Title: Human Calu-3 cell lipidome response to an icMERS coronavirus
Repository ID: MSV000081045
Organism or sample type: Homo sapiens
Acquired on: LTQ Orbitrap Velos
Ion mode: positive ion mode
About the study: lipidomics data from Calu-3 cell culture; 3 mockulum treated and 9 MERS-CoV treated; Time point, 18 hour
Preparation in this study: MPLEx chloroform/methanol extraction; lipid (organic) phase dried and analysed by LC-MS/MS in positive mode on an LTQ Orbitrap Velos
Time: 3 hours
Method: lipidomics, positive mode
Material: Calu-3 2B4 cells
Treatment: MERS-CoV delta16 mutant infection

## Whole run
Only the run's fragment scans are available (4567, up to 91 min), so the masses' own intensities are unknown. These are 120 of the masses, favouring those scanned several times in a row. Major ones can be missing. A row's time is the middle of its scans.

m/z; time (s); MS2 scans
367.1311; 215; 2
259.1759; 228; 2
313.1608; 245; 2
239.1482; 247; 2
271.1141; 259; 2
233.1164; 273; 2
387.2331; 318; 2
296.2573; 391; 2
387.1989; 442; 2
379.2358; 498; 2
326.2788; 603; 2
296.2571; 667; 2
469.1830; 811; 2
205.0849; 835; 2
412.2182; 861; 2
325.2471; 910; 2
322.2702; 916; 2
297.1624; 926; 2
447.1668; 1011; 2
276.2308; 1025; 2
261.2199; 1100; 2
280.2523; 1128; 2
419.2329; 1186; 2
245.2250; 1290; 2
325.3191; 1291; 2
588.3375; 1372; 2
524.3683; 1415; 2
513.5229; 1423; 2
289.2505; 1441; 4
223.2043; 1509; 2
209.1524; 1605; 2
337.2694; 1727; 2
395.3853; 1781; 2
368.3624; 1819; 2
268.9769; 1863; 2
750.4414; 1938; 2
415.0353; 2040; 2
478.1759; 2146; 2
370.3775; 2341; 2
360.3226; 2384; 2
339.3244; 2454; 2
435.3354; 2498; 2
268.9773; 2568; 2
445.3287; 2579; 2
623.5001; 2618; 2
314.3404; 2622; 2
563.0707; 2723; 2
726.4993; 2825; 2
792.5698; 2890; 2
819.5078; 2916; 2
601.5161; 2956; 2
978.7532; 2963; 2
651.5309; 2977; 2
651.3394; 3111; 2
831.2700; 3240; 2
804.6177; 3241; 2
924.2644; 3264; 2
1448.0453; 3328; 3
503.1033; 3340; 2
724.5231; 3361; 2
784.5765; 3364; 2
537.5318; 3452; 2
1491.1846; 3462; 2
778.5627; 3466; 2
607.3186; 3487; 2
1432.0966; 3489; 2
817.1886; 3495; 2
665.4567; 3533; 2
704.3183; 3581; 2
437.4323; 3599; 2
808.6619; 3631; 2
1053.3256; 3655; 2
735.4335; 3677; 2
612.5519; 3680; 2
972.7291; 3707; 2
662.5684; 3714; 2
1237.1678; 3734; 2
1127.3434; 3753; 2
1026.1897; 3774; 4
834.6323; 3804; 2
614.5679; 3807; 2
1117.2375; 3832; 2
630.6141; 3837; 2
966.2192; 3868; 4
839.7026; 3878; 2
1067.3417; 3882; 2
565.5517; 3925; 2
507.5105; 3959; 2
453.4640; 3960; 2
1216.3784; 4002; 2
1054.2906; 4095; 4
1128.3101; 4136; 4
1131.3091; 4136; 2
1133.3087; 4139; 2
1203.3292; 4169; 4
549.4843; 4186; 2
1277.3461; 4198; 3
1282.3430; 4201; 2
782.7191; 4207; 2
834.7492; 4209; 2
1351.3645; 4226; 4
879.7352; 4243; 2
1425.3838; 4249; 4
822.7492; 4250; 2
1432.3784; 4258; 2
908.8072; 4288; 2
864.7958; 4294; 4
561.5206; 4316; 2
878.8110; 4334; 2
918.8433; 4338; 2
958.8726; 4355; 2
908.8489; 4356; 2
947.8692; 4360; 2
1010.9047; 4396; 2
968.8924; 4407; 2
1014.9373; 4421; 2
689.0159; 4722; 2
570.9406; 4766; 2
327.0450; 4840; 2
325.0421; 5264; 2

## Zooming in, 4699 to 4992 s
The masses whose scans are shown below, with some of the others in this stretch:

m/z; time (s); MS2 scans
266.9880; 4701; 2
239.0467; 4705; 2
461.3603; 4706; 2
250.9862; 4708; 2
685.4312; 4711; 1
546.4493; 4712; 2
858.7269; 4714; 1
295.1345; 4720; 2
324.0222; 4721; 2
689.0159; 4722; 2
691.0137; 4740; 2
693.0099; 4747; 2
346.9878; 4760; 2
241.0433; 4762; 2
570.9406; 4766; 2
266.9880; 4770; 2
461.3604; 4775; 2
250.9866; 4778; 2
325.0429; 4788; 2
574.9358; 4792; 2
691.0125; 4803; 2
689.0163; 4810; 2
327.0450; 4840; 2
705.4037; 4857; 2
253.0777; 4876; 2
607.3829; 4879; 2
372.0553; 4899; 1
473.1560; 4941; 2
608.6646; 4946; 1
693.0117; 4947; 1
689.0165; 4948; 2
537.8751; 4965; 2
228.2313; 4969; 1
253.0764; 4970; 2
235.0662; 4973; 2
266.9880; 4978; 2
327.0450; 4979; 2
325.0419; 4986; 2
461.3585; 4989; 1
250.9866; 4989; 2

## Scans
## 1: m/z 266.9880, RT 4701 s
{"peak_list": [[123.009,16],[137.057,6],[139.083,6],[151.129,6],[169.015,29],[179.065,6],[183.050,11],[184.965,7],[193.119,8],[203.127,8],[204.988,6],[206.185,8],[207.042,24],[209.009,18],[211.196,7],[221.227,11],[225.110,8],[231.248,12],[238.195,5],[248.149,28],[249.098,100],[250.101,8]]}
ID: Likely inorganic or metal-containing ion. This scan alone may not settle the call.

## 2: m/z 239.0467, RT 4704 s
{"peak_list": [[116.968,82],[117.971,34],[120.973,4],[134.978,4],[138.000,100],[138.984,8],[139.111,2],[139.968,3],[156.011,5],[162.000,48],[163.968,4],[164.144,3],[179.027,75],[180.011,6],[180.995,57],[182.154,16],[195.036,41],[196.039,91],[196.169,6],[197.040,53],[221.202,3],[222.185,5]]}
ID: Likely inorganic or metal-containing ion. This scan alone may not settle the call.

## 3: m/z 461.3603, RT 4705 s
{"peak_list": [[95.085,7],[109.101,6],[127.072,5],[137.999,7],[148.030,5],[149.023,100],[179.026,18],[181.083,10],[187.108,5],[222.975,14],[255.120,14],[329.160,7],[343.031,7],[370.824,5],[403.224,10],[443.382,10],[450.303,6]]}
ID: C29H49O4+; most likely C29H48O4 as [M+H]+. No structure assigned.
Fragment ions:
  95.085 C7H11+
  109.101 C8H13+
  149.023 C8H5O3+
Structure candidates for C29H48O4 [M+H]+, most likely first:
  1-O-decyl 2-O-undecyl benzene-1,2-dicarboxylate, CCCCCCCCCCCOC(=O)c1ccccc1C(=O)OCCCCCCCCCC, p=0.15
  2-henicosoxycarbonylbenzoic acid, CCCCCCCCCCCCCCCCCCCCCOC(=O)c1ccccc1C(=O)O, p=0.05
  1-O-octyl 2-O-tridecyl benzene-1,2-dicarboxylate, CCCCCCCCCCCCCOC(=O)c1ccccc1C(=O)OCCCCCCCC, p=0.04
  something else, p=0.76

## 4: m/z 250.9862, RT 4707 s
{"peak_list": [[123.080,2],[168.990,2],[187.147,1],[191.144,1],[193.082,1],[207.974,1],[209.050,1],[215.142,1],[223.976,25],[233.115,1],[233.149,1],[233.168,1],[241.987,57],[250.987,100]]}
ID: Likely inorganic or metal-containing ion.

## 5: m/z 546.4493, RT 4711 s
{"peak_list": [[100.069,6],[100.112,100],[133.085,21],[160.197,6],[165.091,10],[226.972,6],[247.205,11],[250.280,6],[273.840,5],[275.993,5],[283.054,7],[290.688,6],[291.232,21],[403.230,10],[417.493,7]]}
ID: Ion formula probably C34H60NO4+. This scan alone may not settle the call.
Fragment ions:
  100.112 C6H14N+
  165.091 C10H13O2+
  247.205 C17H27O+
  291.232 C19H31O2+

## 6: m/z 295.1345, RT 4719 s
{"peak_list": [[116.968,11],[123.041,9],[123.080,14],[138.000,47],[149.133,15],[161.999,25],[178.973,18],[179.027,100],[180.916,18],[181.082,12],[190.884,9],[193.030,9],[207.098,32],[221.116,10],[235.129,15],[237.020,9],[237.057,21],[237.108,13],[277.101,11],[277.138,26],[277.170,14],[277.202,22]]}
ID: Low-mass fragments fit 149.133 C11H17+. No formula scored well. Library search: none.

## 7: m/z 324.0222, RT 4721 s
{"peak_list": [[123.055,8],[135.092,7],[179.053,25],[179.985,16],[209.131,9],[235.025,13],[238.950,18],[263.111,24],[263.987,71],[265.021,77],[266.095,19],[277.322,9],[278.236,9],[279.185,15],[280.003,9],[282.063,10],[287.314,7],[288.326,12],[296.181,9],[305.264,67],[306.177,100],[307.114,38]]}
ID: Low-mass fragments fit 123.055 C6H7N2O+. No formula scored well. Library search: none.

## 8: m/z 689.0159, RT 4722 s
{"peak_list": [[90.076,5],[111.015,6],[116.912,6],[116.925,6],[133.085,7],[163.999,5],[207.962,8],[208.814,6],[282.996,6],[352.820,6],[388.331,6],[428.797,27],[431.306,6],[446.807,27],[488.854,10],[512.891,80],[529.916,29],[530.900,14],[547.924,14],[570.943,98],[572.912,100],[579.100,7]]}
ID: Likely inorganic or metal-containing ion.

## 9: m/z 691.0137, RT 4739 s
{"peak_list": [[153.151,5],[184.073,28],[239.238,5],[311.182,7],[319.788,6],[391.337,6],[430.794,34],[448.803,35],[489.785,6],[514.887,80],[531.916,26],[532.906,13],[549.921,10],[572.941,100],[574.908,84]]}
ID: Likely inorganic or metal-containing ion.

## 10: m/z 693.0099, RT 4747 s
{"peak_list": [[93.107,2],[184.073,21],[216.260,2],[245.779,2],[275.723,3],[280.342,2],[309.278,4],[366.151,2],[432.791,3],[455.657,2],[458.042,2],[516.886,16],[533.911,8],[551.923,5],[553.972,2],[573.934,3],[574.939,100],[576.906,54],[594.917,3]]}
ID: Likely inorganic or metal-containing ion.

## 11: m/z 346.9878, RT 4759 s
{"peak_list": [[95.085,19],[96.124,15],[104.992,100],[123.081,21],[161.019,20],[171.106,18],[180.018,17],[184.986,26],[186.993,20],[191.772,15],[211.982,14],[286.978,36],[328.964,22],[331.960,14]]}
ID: Low-mass fragments fit 123.081 C8H11O+, 95.085 C7H11+. No formula scored well. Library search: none.

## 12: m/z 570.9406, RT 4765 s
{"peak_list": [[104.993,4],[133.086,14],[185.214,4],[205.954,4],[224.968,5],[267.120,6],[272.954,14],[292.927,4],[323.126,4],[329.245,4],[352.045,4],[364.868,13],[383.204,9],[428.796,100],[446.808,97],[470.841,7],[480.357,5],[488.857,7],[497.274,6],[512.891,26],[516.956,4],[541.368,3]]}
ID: Likely inorganic or metal-containing ion.

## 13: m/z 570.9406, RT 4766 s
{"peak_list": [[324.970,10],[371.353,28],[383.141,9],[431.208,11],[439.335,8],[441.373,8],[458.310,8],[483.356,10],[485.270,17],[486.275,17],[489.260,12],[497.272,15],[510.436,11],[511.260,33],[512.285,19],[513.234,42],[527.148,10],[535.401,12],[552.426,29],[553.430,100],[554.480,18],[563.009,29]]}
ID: Likely inorganic or metal-containing ion. This scan alone may not settle the call.

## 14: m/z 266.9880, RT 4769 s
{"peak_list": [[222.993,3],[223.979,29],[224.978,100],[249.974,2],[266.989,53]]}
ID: Likely inorganic or metal-containing ion.

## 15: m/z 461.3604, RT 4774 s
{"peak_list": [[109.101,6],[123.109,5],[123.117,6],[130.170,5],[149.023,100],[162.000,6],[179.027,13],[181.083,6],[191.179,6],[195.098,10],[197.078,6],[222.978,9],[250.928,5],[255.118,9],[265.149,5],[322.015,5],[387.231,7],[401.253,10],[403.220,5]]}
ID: Ion formula probably C29H49O4+.
Fragment ions:
  109.101 C8H13+
  123.117 C9H15+
  149.023 C8H5O3+
  191.179 C14H23+
Structure candidates for C29H48O4 [M+H]+, most likely first:
  1-O-decyl 2-O-undecyl benzene-1,2-dicarboxylate, CCCCCCCCCCCOC(=O)c1ccccc1C(=O)OCCCCCCCCCC, p=0.11
  2-henicosoxycarbonylbenzoic acid, CCCCCCCCCCCCCCCCCCCCCOC(=O)c1ccccc1C(=O)O, p=0.04
  something else, p=0.85

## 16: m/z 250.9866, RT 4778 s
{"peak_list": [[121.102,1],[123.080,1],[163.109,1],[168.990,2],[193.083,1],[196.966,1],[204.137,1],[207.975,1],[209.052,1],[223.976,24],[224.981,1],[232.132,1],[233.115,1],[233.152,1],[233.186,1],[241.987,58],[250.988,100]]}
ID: Likely inorganic or metal-containing ion.

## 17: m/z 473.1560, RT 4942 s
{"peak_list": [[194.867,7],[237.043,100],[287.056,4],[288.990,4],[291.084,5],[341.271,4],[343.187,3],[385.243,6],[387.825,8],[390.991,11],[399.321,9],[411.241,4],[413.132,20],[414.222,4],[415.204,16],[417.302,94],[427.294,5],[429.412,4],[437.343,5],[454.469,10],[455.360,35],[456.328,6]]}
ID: Ion formula probably C23H26ClN4O5+.

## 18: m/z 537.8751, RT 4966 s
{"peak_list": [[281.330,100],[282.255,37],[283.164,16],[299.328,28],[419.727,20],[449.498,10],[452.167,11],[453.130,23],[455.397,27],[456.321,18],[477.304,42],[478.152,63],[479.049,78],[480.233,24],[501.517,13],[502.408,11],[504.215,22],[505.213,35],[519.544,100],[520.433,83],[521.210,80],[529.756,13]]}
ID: Likely inorganic or metal-containing ion. This scan alone may not settle the call.

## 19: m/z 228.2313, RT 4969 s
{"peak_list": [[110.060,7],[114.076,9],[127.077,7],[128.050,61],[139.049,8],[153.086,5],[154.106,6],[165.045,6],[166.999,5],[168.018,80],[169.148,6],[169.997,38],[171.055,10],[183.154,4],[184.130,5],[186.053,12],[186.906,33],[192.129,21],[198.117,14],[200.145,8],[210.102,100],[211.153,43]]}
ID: Ion formula probably C14H30NO+. This scan alone may not settle the call. Some main peaks are unassigned, so the spectrum may be mixed.

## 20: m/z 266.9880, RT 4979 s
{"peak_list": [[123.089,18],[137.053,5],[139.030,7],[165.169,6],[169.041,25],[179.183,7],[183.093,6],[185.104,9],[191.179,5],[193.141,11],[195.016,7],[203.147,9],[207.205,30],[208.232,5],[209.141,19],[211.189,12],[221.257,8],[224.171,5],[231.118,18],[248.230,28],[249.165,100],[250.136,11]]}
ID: Likely inorganic or metal-containing ion. This scan alone may not settle the call.

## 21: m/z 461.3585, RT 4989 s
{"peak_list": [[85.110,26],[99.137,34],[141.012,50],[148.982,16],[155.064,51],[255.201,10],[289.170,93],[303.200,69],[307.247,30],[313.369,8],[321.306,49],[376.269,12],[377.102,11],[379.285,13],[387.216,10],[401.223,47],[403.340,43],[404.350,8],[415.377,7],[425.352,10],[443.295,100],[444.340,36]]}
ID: Ion formula probably C29H49O4+. This scan alone may not settle the call. Some main peaks are unassigned, so the spectrum may be mixed.

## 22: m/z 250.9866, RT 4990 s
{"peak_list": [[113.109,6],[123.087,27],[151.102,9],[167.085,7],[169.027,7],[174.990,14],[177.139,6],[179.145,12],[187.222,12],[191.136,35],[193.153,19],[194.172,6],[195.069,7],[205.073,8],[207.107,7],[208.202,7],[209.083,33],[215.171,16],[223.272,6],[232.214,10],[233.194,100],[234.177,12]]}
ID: Likely inorganic or metal-containing ion. This scan alone may not settle the call.

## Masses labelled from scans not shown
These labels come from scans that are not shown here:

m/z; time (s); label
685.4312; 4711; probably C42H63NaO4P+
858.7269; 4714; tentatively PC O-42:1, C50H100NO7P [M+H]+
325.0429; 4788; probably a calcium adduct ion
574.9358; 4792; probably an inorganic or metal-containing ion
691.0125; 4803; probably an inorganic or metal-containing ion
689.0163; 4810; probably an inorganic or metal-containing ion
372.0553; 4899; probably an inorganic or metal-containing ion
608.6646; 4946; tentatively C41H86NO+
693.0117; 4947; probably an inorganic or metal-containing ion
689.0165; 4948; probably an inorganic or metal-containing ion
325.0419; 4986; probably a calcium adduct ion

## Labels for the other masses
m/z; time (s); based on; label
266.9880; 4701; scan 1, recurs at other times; probably an inorganic or metal-containing ion (perhaps background, or a peak's tail)
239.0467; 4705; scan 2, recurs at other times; probably an inorganic or metal-containing ion (perhaps background, or a peak's tail)
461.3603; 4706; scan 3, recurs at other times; probably C29H48O4 [M+H]+ (perhaps background, or a peak's tail)
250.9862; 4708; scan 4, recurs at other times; probably an inorganic or metal-containing ion (perhaps background, or a peak's tail)
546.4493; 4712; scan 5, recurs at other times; tentatively C34H60NO4+ (perhaps background, or a peak's tail)
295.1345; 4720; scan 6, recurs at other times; unknown (perhaps background, or a peak's tail)
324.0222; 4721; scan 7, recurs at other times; unknown (perhaps background, or a peak's tail)
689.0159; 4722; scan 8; probably an inorganic or metal-containing ion
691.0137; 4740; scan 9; probably an inorganic or metal-containing ion
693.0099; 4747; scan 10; probably an inorganic or metal-containing ion
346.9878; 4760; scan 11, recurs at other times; unknown (perhaps background, or a peak's tail)
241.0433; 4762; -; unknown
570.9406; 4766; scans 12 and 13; probably an inorganic or metal-containing ion
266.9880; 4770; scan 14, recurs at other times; probably an inorganic or metal-containing ion (perhaps background, or a peak's tail)
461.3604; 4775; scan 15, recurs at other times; tentatively C29H49O4+ (perhaps background, or a peak's tail)
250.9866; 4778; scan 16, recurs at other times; probably an inorganic or metal-containing ion (perhaps background, or a peak's tail)
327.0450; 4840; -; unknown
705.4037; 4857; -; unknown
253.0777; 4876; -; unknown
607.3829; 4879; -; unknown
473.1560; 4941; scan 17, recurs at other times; tentatively C23H26ClN4O5+ (perhaps background, or a peak's tail)
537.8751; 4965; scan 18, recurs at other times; probably an inorganic or metal-containing ion (perhaps background, or a peak's tail)
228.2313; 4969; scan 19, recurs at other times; tentatively C14H30NO+ (the spectrum may be mixed) (perhaps background, or a peak's tail)
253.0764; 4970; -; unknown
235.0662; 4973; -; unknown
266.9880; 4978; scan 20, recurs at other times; probably an inorganic or metal-containing ion (perhaps background, or a peak's tail)
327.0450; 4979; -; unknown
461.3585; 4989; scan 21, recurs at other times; tentatively C29H49O4+ (the spectrum may be mixed) (perhaps background, or a peak's tail)
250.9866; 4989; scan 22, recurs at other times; probably an inorganic or metal-containing ion (perhaps background, or a peak's tail)